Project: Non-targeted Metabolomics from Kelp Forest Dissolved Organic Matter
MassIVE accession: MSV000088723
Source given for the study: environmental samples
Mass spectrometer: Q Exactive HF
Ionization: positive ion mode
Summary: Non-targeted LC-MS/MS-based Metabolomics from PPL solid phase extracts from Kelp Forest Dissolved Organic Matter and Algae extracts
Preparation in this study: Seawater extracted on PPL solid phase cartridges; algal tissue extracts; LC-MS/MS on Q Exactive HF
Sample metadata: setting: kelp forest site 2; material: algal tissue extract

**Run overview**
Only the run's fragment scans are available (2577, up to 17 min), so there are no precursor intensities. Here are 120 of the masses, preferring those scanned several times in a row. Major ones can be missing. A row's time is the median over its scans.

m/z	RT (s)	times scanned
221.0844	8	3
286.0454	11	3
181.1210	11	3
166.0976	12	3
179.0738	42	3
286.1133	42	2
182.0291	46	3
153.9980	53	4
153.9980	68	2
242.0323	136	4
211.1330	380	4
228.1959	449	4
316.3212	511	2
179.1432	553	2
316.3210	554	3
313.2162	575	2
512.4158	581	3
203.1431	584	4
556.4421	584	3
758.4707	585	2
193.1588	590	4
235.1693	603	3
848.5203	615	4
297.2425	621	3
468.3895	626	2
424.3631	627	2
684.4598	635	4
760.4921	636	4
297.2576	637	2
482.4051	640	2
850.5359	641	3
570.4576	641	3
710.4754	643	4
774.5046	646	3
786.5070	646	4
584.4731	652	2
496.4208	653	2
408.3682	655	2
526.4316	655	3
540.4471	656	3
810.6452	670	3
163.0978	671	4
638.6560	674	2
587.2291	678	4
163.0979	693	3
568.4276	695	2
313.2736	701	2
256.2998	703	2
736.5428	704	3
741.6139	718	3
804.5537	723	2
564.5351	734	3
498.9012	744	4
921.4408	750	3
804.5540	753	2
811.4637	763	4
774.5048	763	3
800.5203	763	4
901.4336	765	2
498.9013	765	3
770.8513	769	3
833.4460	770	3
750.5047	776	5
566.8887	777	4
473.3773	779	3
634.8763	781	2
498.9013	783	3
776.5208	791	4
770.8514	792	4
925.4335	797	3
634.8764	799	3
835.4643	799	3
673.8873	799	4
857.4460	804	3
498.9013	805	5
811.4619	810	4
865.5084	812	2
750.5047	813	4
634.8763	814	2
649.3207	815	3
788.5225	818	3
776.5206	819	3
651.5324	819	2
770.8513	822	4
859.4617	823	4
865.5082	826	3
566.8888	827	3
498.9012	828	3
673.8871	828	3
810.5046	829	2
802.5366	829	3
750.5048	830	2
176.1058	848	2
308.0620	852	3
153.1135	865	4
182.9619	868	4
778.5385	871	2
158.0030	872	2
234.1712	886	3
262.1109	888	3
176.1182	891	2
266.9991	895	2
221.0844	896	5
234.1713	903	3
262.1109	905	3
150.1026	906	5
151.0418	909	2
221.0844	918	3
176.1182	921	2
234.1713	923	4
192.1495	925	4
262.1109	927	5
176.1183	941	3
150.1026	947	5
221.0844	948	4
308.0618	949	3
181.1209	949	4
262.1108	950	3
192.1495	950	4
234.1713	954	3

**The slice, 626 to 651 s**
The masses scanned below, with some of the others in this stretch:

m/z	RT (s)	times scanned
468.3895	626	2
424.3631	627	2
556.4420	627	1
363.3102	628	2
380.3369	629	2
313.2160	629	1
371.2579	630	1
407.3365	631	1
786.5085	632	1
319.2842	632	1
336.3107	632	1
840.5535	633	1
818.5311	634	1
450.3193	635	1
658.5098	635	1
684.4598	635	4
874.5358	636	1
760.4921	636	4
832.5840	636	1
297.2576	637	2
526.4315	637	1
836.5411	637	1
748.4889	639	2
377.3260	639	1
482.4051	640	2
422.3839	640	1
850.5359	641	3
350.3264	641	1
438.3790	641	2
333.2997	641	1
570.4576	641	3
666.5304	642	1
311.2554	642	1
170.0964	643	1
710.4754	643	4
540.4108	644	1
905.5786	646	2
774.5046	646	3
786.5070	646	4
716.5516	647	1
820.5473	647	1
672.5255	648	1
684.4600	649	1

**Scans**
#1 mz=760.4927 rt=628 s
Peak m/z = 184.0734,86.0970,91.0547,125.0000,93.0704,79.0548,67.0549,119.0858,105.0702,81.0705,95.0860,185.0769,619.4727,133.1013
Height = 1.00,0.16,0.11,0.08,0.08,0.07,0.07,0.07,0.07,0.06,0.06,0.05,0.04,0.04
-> Ion formula C43H71NO8P+; adduct and structure open. Estimated probability 0.96. Class: Glycerophospholipids.
Fragment ions:
  619.4727 C41H63O4+
  184.0734 C5H15NO4P+
  125.0000 C2H6O4P+
  119.0858 C9H11+
  105.0702 C8H9+
  95.0860 C7H11+
  93.0704 C7H9+
  91.0547 C7H7+
  86.0970 C5H12N+
  81.0705 C6H9+
  79.0548 C6H7+
  67.0549 C5H7+

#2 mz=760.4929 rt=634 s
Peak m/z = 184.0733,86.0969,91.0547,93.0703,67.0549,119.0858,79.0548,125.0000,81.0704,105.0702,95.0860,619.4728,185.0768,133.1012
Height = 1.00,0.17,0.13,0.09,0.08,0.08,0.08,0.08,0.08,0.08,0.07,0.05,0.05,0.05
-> Ion formula C43H71NO8P+; adduct and structure open. Estimated probability 0.96. Class: Glycerophospholipids.
Fragment ions:
  619.4728 C41H63O4+
  184.0733 C5H15NO4P+
  133.1012 C10H13+
  125.0000 C2H6O4P+
  119.0858 C9H11+
  105.0702 C8H9+
  95.0860 C7H11+
  93.0703 C7H9+
  91.0547 C7H7+
  86.0969 C5H12N+
  81.0704 C6H9+
  79.0548 C6H7+
  67.0549 C5H7+

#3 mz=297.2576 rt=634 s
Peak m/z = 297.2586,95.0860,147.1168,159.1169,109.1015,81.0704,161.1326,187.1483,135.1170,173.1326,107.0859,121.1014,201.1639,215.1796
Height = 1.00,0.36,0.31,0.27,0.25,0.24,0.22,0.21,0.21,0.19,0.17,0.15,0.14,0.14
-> Ion formula C22H33+; adduct and structure open. Estimated probability 0.92.
Fragment ions:
  297.2586 C22H33+ precursor
  215.1796 C16H23+ (loss of C6H10)
  201.1639 C15H21+ (loss of C7H12)
  187.1483 C14H19+
  173.1326 C13H17+
  161.1326 C12H17+
  159.1169 C12H15+
  147.1168 C11H15+
  135.1170 C10H15+
  121.1014 C9H13+
  109.1015 C8H13+
  107.0859 C8H11+
  95.0860 C7H11+
  81.0704 C6H9+

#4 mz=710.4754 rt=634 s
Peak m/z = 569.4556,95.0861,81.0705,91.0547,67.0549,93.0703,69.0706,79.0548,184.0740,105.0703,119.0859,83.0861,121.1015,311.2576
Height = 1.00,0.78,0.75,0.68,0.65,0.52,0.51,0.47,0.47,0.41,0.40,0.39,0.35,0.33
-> Ion formula C39H69NO8P+; adduct and structure open. Estimated probability 0.99. Class: Glycerophospholipids.
Fragment ions:
  184.0740 C5H15NO4P+
  121.1015 C9H13+
  119.0859 C9H11+
  105.0703 C8H9+
  95.0861 C7H11+
  93.0703 C7H9+
  91.0547 C7H7+
  83.0861 C6H11+
  81.0705 C6H9+
  79.0548 C6H7+
  69.0706 C5H9+
  67.0549 C5H7+

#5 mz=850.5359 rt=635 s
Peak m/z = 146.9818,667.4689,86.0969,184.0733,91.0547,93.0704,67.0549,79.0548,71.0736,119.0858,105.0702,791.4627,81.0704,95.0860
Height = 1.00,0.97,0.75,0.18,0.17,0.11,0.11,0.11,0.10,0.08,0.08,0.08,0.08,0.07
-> Likely formula C48H78NO8P ([M+Na]+, ion C48H78NNaO8P+). Estimated probability 0.92. Class: Glycerophospholipids.
Fragment ions:
  791.4627 C45H69NaO8P+ (loss of C3H9N)
  667.4689 C36H69NaO7P+
  146.9818 C2H5NaO4P+
  119.0858 C9H11+
  105.0702 C8H9+
  95.0860 C7H11+
  93.0704 C7H9+
  91.0547 C7H7+
  86.0969 C5H12N+
  81.0704 C6H9+
  79.0548 C6H7+
  67.0549 C5H7+

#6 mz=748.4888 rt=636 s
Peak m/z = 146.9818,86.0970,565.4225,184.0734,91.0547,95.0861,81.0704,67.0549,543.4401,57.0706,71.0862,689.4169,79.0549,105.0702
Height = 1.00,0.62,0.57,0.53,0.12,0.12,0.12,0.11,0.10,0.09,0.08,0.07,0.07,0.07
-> Likely formula C40H72NO8P ([M+Na]+, ion C40H72NNaO8P+). Estimated probability 0.99. Class: Glycerophospholipids.
Fragment ions:
  689.4169 C37H63NaO8P+ (loss of C3H9N)
  543.4401 C33H60NaO4+
  146.9818 C2H5NaO4P+
  105.0702 C8H9+
  95.0861 C7H11+
  91.0547 C7H7+
  86.0970 C5H12N+
  81.0704 C6H9+
  79.0549 C6H7+
  71.0862 C5H11+
  67.0549 C5H7+
  57.0706 C4H9+

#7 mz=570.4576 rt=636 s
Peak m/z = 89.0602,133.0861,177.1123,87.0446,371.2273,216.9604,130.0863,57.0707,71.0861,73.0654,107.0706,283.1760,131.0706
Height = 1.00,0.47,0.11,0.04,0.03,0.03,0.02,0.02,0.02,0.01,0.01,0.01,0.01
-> Likely formula C29H60O9 ([M+NH4]+, ion C29H64NO9+). Estimated probability 0.96. Class: Organooxygen compounds.
Fragment ions:
  177.1123 C8H17O4+
  133.0861 C6H13O3+
  89.0602 C4H9O2+
Candidates for C29H60O9 [M+NH4]+, with the chance of each:
  CCCCCCCCCCCC(C)OCCOCCOCCOCCOCCOCCOCCOCCO 0.26
  CCCCCCCCCCCCCOCCOCCOCCOCCOCCOCCOCCOCCO 0.14
  CCCCCCCCCCC(CC)OCCOCCOCCOCCOCCOCCOCCOCCO (in silico) 0.04
  CCCCCCC(CCCCCC)OCCOCCOCCOCCOCCOCCOCCOCCO (in silico) 0.03
  other 0.53

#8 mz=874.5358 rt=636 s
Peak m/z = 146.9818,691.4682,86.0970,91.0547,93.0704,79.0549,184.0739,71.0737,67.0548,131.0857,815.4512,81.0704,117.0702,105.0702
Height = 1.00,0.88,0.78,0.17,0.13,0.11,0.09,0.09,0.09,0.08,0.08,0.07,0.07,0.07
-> [M+Na]+ of PC 42:11, C50H78NO8P. Estimated probability 0.90.
Fragment ions:
  691.4682 C38H69NaO7P+
  146.9818 C2H5NaO4P+
  131.0857 C10H11+
  117.0702 C9H9+
  105.0702 C8H9+
  93.0704 C7H9+
  91.0547 C7H7+
  86.0970 C5H12N+
  81.0704 C6H9+
  79.0549 C6H7+
  67.0548 C5H7+

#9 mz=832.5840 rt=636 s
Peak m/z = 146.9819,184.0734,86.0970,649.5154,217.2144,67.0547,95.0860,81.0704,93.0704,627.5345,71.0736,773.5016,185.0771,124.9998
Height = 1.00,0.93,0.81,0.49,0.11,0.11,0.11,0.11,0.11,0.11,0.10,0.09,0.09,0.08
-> Ion formula probably C46H84NNaO8P+. Estimated probability 0.57. Class: Glycerophospholipids.
Fragment ions:
  627.5345 C39H72NaO4+
  146.9819 C2H5NaO4P+
  95.0860 C7H11+
  93.0704 C7H9+
  86.0970 C5H12N+
  81.0704 C6H9+
  67.0547 C5H7+

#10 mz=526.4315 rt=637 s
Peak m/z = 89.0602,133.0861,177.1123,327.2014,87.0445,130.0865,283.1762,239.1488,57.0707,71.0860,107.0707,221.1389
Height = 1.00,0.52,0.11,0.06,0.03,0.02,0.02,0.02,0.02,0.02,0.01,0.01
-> Likely formula C27H56O8 ([M+NH4]+, ion C27H60NO8+). Estimated probability 0.99. Class: Organooxygen compounds.
Fragment ions:
  327.2014 C14H31O8+
Candidates for C27H56O8 [M+NH4]+, with the chance of each:
  CCCCCCCCCCCCCOCCOCCOCCOCCOCCOCCOCCO 0.19
  CCCCCCCCCCCC(C)OCCOCCOCCOCCOCCOCCOCCO (in silico) 0.10
  other 0.71

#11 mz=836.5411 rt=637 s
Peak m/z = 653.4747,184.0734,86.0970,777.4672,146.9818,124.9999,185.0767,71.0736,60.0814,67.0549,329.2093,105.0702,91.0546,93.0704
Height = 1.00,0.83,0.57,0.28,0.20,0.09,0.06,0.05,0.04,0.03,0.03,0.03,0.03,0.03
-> Ion formula probably C44H80NNaO10P+. Estimated probability 0.82. Class: Glycerophospholipids.
Fragment ions:
  146.9818 C2H5NaO4P+
  86.0970 C5H12N+

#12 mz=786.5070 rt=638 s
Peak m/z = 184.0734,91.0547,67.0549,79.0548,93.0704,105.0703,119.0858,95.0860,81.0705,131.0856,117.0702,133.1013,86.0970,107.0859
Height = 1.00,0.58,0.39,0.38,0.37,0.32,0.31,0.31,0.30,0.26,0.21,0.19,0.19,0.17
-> Ion formula C45H73NO8P+; adduct and structure open. Estimated probability 0.99. Class: Glycerophospholipids.
Fragment ions:
  184.0734 C5H15NO4P+
  133.1013 C10H13+
  131.0856 C10H11+
  119.0858 C9H11+
  117.0702 C9H9+
  107.0859 C8H11+
  105.0703 C8H9+
  95.0860 C7H11+
  93.0704 C7H9+
  91.0547 C7H7+
  86.0970 C5H12N+
  81.0705 C6H9+
  79.0548 C6H7+
  67.0549 C5H7+

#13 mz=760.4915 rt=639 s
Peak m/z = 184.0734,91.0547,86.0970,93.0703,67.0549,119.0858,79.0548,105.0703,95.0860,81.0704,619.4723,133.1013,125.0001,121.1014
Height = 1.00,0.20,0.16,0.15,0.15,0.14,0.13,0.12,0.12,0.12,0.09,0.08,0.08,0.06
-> Ion formula C43H71NO8P+; adduct and structure open. Estimated probability 0.96. Class: Glycerophospholipids.
Fragment ions:
  184.0734 C5H15NO4P+
  133.1013 C10H13+
  125.0001 C2H6O4P+
  121.1014 C9H13+
  119.0858 C9H11+
  105.0703 C8H9+
  95.0860 C7H11+
  93.0703 C7H9+
  91.0547 C7H7+
  86.0970 C5H12N+
  81.0704 C6H9+
  79.0548 C6H7+
  67.0549 C5H7+

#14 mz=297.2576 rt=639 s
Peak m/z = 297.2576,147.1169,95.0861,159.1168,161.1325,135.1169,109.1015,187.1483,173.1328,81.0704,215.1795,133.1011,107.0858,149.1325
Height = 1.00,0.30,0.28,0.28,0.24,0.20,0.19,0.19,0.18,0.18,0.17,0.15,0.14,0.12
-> Ion formula C22H33+; adduct and structure open. Estimated probability 0.92.
Fragment ions:
  297.2576 C22H33+ precursor
  215.1795 C16H23+ (loss of C6H10)
  187.1483 C14H19+
  173.1328 C13H17+
  161.1325 C12H17+
  159.1168 C12H15+
  149.1325 C11H17+
  147.1169 C11H15+
  135.1169 C10H15+
  133.1011 C10H13+
  109.1015 C8H13+
  107.0858 C8H11+
  95.0861 C7H11+
  81.0704 C6H9+

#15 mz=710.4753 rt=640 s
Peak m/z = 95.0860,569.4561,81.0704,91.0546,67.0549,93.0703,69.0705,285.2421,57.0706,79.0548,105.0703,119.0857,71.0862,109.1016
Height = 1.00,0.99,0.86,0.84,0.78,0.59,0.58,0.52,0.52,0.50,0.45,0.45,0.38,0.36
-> Ion formula C39H69NO8P+; adduct and structure open. Estimated probability 0.99. Class: Glycerophospholipids.
Fragment ions:
  119.0857 C9H11+
  109.1016 C8H13+
  105.0703 C8H9+
  95.0860 C7H11+
  93.0703 C7H9+
  91.0546 C7H7+
  81.0704 C6H9+
  79.0548 C6H7+
  71.0862 C5H11+
  69.0705 C5H9+
  67.0549 C5H7+
  57.0706 C4H9+

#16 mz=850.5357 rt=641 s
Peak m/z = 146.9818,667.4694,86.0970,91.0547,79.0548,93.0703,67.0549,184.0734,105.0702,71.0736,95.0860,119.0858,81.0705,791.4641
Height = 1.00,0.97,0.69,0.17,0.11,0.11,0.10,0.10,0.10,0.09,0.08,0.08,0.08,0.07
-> Likely formula C48H78NO8P ([M+Na]+, ion C48H78NNaO8P+). Estimated probability 0.92. Class: Glycerophospholipids.
Fragment ions:
  791.4641 C45H69NaO8P+ (loss of C3H9N)
  667.4694 C36H69NaO7P+
  146.9818 C2H5NaO4P+
  119.0858 C9H11+
  105.0702 C8H9+
  95.0860 C7H11+
  93.0703 C7H9+
  91.0547 C7H7+
  86.0970 C5H12N+
  81.0705 C6H9+
  79.0548 C6H7+
  67.0549 C5H7+

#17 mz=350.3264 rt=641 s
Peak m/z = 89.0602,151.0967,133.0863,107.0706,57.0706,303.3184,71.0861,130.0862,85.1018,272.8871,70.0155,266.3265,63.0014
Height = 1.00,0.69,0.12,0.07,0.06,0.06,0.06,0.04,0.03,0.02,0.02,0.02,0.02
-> Likely formula C19H40O4 ([M+NH4]+, ion C19H44NO4+). Estimated probability 0.94. Class: Organooxygen compounds.
Fragment ions:
  151.0967 C6H15O4+
  107.0706 C4H11O3+
  71.0861 C5H11+
  57.0706 C4H9+
Candidates for C19H40O4 [M+NH4]+, with the chance of each:
  2-[2-(2-tridecoxyethoxy)ethoxy]ethanol, CCCCCCCCCCCCCOCCOCCOCCO 0.50
  2-[2-(2-tridecan-2-yloxyethoxy)ethoxy]ethanol, CCCCCCCCCCCC(C)OCCOCCOCCO 0.09
  other 0.41

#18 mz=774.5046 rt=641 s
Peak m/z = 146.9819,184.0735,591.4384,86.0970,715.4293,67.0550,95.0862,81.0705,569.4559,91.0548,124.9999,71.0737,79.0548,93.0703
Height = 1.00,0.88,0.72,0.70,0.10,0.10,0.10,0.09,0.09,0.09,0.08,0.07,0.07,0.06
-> Likely formula C42H74NO8P ([M+Na]+, ion C42H74NNaO8P+). Estimated probability 0.96. Class: Glycerophospholipids.
Fragment ions:
  146.9819 C2H5NaO4P+
  95.0862 C7H11+
  93.0703 C7H9+
  91.0548 C7H7+
  86.0970 C5H12N+
  81.0705 C6H9+
  79.0548 C6H7+
  67.0550 C5H7+

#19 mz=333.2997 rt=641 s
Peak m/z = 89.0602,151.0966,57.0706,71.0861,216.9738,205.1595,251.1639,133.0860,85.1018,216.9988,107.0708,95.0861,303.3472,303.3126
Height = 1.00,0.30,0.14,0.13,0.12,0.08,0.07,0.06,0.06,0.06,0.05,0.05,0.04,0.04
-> Appears at about the same time as scan 17, and together they fit one molecule, C19H40O4, as [M+NH4]+ there and [M+H]+ here. [M+H]+ of C19H40O4; a weak lead is 2-[2-(2-tridecoxyethoxy)ethoxy]ethanol, CCCCCCCCCCCCCOCCOCCOCCO or something close to it. Estimated probability 0.61. Class: Organooxygen compounds.
Fragment ions:
  151.0966 C6H15O4+
  107.0708 C4H11O3+
  95.0861 C7H11+
  85.1018 C6H13+
  71.0861 C5H11+
  57.0706 C4H9+

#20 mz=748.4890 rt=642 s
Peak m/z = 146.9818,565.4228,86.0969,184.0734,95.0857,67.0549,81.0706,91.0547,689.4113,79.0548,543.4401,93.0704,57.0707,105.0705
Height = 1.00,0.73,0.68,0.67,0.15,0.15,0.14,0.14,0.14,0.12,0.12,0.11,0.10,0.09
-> Likely formula C40H72NO8P ([M+Na]+, ion C40H72NNaO8P+). Estimated probability 0.99. Class: Glycerophospholipids.
Fragment ions:
  543.4401 C33H60NaO4+
  146.9818 C2H5NaO4P+
  105.0705 C8H9+
  95.0857 C7H11+
  93.0704 C7H9+
  91.0547 C7H7+
  86.0969 C5H12N+
  81.0706 C6H9+
  79.0548 C6H7+
  67.0549 C5H7+
  57.0707 C4H9+

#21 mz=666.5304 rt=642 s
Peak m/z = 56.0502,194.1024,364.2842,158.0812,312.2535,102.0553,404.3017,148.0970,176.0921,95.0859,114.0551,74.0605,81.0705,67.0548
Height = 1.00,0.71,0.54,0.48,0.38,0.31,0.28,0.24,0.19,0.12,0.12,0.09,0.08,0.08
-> Ion formula probably C39H72NO7+. Estimated probability 0.66.
Fragment ions:
  404.3017 C21H42NO6+
  312.2535 C18H34NO3+
  194.1024 C7H16NO5+
  176.0921 C7H14NO4+
  158.0812 C7H12NO3+
  95.0859 C7H11+
  81.0705 C6H9+
  67.0548 C5H7+

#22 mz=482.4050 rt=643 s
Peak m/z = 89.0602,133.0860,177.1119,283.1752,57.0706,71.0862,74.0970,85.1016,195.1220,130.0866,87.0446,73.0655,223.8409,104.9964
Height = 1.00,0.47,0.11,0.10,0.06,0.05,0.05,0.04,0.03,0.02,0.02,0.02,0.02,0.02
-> Likely formula C25H52O7 ([M+NH4]+, ion C25H56NO7+). Estimated probability 0.92. Class: Organooxygen compounds.
Fragment ions:
  283.1752 C12H27O7+
  85.1016 C6H13+
  71.0862 C5H11+
  57.0706 C4H9+
Candidates for C25H52O7 [M+NH4]+, with the chance of each:
  CCCCCCCCCCCCCOCCOCCOCCOCCOCCOCCO 0.21
  CCCCCCCCCCCC(C)OCCOCCOCCOCCOCCOCCO (in silico) 0.12
  CC(C)CCCCCCCCCCOCCOCCOCCOCCOCCOCCO 0.03
  other 0.64

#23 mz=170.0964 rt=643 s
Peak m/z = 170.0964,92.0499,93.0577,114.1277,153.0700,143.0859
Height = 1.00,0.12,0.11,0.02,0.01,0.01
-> Ion formula C12H12N+; adduct and structure open. Estimated probability 1.00. Class: Benzene and substituted derivatives. Possibly formed in the source.
Fragment ions:
  170.0964 C12H12N+ precursor
  153.0700 C12H9+ (loss of NH3)
  143.0859 C11H11+ (loss of HCN)
  93.0577 C6H7N+•
  92.0499 C6H6N+ (loss of C6H6)

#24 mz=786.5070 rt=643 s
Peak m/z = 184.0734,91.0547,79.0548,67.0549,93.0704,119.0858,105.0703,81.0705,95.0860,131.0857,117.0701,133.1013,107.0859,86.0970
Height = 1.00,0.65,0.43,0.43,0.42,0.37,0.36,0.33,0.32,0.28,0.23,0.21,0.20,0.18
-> Ion formula C45H73NO8P+; adduct and structure open. Estimated probability 0.98. Class: Glycerophospholipids. This scan alone may not settle the call.
Fragment ions:
  184.0734 C5H15NO4P+
  133.1013 C10H13+
  131.0857 C10H11+
  119.0858 C9H11+
  117.0701 C9H9+
  107.0859 C8H11+
  105.0703 C8H9+
  95.0860 C7H11+
  93.0704 C7H9+
  91.0547 C7H7+
  86.0970 C5H12N+
  81.0705 C6H9+
  79.0548 C6H7+
  67.0549 C5H7+

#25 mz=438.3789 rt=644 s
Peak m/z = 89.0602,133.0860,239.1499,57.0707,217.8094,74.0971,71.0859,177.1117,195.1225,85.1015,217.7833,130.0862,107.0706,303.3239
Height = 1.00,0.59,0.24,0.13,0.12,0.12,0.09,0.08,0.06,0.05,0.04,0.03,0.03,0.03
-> Likely formula C23H48O6 ([M+NH4]+, ion C23H52NO6+). Estimated probability 0.93. Class: Organooxygen compounds.
Fragment ions:
  239.1499 C10H23O6+
  195.1225 C8H19O5+
  85.1015 C6H13+
  71.0859 C5H11+
  57.0707 C4H9+
Candidates for C23H48O6 [M+NH4]+, with the chance of each:
  2-[2-[2-[2-(2-tridecoxyethoxy)ethoxy]ethoxy]ethoxy]ethanol, CCCCCCCCCCCCCOCCOCCOCCOCCOCCO 0.19
  CCCCCCCCCCCC(C)OCCOCCOCCOCCOCCO (in silico) 0.13
  other 0.68

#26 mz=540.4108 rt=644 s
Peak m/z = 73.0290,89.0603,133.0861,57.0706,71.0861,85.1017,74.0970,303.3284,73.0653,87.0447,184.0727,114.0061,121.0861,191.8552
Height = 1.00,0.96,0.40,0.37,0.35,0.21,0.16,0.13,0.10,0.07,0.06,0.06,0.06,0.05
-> Likely formula C27H54O9 ([M+NH4]+, ion C27H58NO9+). Estimated probability 0.97. Class: Carboxylic acids and derivatives.
Fragment ions:
  133.0861 C6H13O3+
  121.0861 C5H13O3+
  89.0603 C4H9O2+
  87.0447 C4H7O2+
  85.1017 C6H13+
  73.0653 C4H9O+
  73.0290 C3H5O2+
  71.0861 C5H11+
  57.0706 C4H9+
Candidates for C27H54O9 [M+NH4]+, with the chance of each:
  CCCCCCCCCCCCOCCOCCOCCOCCOCCOCCOCCOC=O (in silico) 0.18
  other 0.82

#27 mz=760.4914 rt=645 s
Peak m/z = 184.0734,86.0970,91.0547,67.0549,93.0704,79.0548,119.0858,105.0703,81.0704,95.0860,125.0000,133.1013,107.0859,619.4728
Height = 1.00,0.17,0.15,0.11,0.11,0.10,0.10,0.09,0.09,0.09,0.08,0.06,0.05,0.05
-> Ion formula C43H71NO8P+; adduct and structure open. Estimated probability 0.96. Class: Glycerophospholipids.
Fragment ions:
  619.4728 C41H63O4+
  184.0734 C5H15NO4P+
  133.1013 C10H13+
  125.0000 C2H6O4P+
  119.0858 C9H11+
  107.0859 C8H11+
  105.0703 C8H9+
  95.0860 C7H11+
  93.0704 C7H9+
  91.0547 C7H7+
  86.0970 C5H12N+
  81.0704 C6H9+
  79.0548 C6H7+
  67.0549 C5H7+

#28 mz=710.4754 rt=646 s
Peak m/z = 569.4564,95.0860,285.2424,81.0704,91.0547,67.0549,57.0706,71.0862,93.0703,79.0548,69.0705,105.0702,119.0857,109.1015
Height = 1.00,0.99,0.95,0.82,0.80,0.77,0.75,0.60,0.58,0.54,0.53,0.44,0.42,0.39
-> Fragments are those of a phosphatidylethanolamine. Mass fits PE 34:5, C39H68NO8P, as [M+H]+. Only the total of carbons and double bonds is known.
Fragment ions:
  285.2424 C17H33O3+
  119.0857 C9H11+
  109.1015 C8H13+
  105.0702 C8H9+
  95.0860 C7H11+
  93.0703 C7H9+
  91.0547 C7H7+
  81.0704 C6H9+
  79.0548 C6H7+
  71.0862 C5H11+
  69.0705 C5H9+
  67.0549 C5H7+
  57.0706 C4H9+

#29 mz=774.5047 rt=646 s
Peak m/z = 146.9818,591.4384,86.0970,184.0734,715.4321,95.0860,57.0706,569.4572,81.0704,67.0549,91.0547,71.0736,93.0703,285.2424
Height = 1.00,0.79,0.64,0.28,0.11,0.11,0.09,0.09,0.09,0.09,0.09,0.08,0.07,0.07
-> Likely formula C42H74NO8P ([M+Na]+, ion C42H74NNaO8P+). Estimated probability 0.96. Class: Glycerophospholipids.
Fragment ions:
  715.4321 C39H65NaO8P+ (loss of C3H9N)
  285.2424 C17H33O3+
  146.9818 C2H5NaO4P+
  95.0860 C7H11+
  93.0703 C7H9+
  91.0547 C7H7+
  86.0970 C5H12N+
  81.0704 C6H9+
  67.0549 C5H7+
  57.0706 C4H9+

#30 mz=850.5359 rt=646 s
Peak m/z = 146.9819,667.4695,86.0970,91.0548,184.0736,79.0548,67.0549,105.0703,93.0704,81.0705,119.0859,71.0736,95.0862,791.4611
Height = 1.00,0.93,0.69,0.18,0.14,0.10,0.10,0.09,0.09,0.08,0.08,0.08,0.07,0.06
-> Likely formula C48H78NO8P ([M+Na]+, ion C48H78NNaO8P+). Estimated probability 0.92. Class: Glycerophospholipids.
Fragment ions:
  667.4695 C36H69NaO7P+
  146.9819 C2H5NaO4P+
  119.0859 C9H11+
  105.0703 C8H9+
  95.0862 C7H11+
  93.0704 C7H9+
  91.0548 C7H7+
  86.0970 C5H12N+
  81.0705 C6H9+
  79.0548 C6H7+
  67.0549 C5H7+

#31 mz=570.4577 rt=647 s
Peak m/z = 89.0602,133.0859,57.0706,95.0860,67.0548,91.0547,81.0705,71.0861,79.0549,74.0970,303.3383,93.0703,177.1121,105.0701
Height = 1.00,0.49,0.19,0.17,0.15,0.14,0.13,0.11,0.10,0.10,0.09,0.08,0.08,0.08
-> [M+NH4]+ of C29H60O9; a weak lead is CCCCCCCCCCCCCOCCOCCOCCOCCOCCOCCOCCOCCO or something close to it. Estimated probability 0.52. Class: Organooxygen compounds. This scan alone may not settle the call.
Fragment ions:
  177.1121 C8H17O4+
  133.0859 C6H13O3+
  105.0701 C8H9+
  95.0860 C7H11+
  93.0703 C7H9+
  91.0547 C7H7+
  89.0602 C4H9O2+
  81.0705 C6H9+
  79.0549 C6H7+
  71.0861 C5H11+
  67.0548 C5H7+
  57.0706 C4H9+
Candidates for C29H60O9 [M+NH4]+, with the chance of each:
  CCCCCCCCCCCCCOCCOCCOCCOCCOCCOCCOCCOCCO 0.37
  CC(C)CCCCCCCCCCOCCOCCOCCOCCOCCOCCOCCOCCO 0.09
  other 0.54

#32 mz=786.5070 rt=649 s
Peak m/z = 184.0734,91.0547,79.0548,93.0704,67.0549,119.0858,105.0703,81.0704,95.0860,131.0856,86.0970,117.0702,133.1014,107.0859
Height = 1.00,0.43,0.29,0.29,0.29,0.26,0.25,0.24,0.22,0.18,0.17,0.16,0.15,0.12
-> Ion formula C45H73NO8P+; adduct and structure open. Estimated probability 0.99. Class: Glycerophospholipids.
Fragment ions:
  184.0734 C5H15NO4P+
  133.1014 C10H13+
  131.0856 C10H11+
  119.0858 C9H11+
  117.0702 C9H9+
  107.0859 C8H11+
  105.0703 C8H9+
  95.0860 C7H11+
  93.0704 C7H9+
  91.0547 C7H7+
  86.0970 C5H12N+
  81.0704 C6H9+
  79.0548 C6H7+
  67.0549 C5H7+

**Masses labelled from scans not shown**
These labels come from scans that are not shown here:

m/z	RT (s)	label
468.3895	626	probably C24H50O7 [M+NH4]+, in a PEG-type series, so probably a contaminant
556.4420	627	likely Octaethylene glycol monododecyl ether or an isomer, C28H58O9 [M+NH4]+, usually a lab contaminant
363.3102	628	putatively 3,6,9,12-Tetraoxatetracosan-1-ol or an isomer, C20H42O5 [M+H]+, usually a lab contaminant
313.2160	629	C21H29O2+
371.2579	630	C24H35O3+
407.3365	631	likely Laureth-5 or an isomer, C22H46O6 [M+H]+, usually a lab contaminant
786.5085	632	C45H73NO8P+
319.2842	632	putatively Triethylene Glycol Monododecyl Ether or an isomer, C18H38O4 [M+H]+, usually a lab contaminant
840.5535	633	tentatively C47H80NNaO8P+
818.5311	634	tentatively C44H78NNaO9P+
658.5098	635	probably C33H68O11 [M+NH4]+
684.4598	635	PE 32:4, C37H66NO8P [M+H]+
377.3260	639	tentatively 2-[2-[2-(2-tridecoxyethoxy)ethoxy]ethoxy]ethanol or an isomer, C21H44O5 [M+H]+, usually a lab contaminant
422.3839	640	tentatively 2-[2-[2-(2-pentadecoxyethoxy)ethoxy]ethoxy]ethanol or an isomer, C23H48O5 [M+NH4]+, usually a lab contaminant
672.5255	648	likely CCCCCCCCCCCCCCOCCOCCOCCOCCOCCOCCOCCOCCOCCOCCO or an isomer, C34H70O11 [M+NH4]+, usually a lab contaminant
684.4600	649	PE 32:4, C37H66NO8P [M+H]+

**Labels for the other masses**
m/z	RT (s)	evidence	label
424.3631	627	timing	probably [M+NH4]+ of the molecule that gives 407.3365 (likely Laureth-5 or an isomer), usually a lab contaminant
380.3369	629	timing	probably [M+NH4]+ of the molecule that gives 363.3102 (putatively 3,6,9,12-Tetraoxatetracosan-1-ol or an isomer), usually a lab contaminant
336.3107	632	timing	probably [M+NH4]+ of the molecule that gives 319.2842 (putatively Triethylene Glycol Monododecyl Ether or an isomer), usually a lab contaminant
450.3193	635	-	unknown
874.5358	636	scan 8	PC 42:11, C50H78NO8P [M+Na]+
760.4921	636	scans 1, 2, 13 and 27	C43H71NO8P+
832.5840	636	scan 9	tentatively C46H84NNaO8P+
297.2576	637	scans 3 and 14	C22H33+
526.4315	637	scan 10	probably C27H56O8 [M+NH4]+
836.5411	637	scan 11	tentatively C44H80NNaO10P+
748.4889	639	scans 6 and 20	probably C40H72NO8P [M+Na]+
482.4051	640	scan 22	probably C25H52O7 [M+NH4]+
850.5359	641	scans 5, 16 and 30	probably C48H78NO8P [M+Na]+
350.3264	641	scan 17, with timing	probably [M+NH4]+ of the molecule that gives 333.2997 (tentatively 2-[2-(2-tridecoxyethoxy)ethoxy]ethanol or an isomer), usually a lab contaminant
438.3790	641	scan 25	probably C23H48O6 [M+NH4]+
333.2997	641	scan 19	tentatively 2-[2-(2-tridecoxyethoxy)ethoxy]ethanol or an isomer, C19H40O4 [M+H]+, usually a lab contaminant
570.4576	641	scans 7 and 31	tentatively CCCCCCCCCCCCCOCCOCCOCCOCCOCCOCCOCCOCCO or an isomer, C29H60O9 [M+NH4]+, usually a lab contaminant
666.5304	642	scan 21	tentatively C39H72NO7+
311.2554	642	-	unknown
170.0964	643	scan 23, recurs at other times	C12H12N+ (perhaps background, or a peak's tail)
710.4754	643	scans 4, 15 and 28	PE 34:5, C39H68NO8P [M+H]+
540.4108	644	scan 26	probably C27H54O9 [M+NH4]+
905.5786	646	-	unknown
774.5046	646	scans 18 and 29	probably C42H74NO8P [M+Na]+
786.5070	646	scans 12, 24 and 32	C45H73NO8P+
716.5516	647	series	probably a PEG-type polymer or detergent, one of a series with steps of C2H4O
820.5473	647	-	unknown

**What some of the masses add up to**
- At 628 s, 2 masses probably come from one molecule, putatively 3,6,9,12-Tetraoxatetracosan-1-ol or an isomer (C20H42O5), usually a lab contaminant: 363.3102 [M+H]+ and 380.3369 [M+NH4]+.
- At 631 s, 2 masses probably come from one molecule, likely Laureth-5 or an isomer (C22H46O6), usually a lab contaminant: 407.3365 [M+H]+ and 424.3631 [M+NH4]+.
- At 632 s, 2 masses probably come from one molecule, putatively Triethylene Glycol Monododecyl Ether or an isomer (C18H38O4), usually a lab contaminant: 319.2842 [M+H]+ and 336.3107 [M+NH4]+.
- At 641 s, 2 masses probably come from one molecule, tentatively 2-[2-(2-tridecoxyethoxy)ethoxy]ethanol or an isomer (C19H40O4), usually a lab contaminant: 333.2997 [M+H]+ and 350.3264 [M+NH4]+.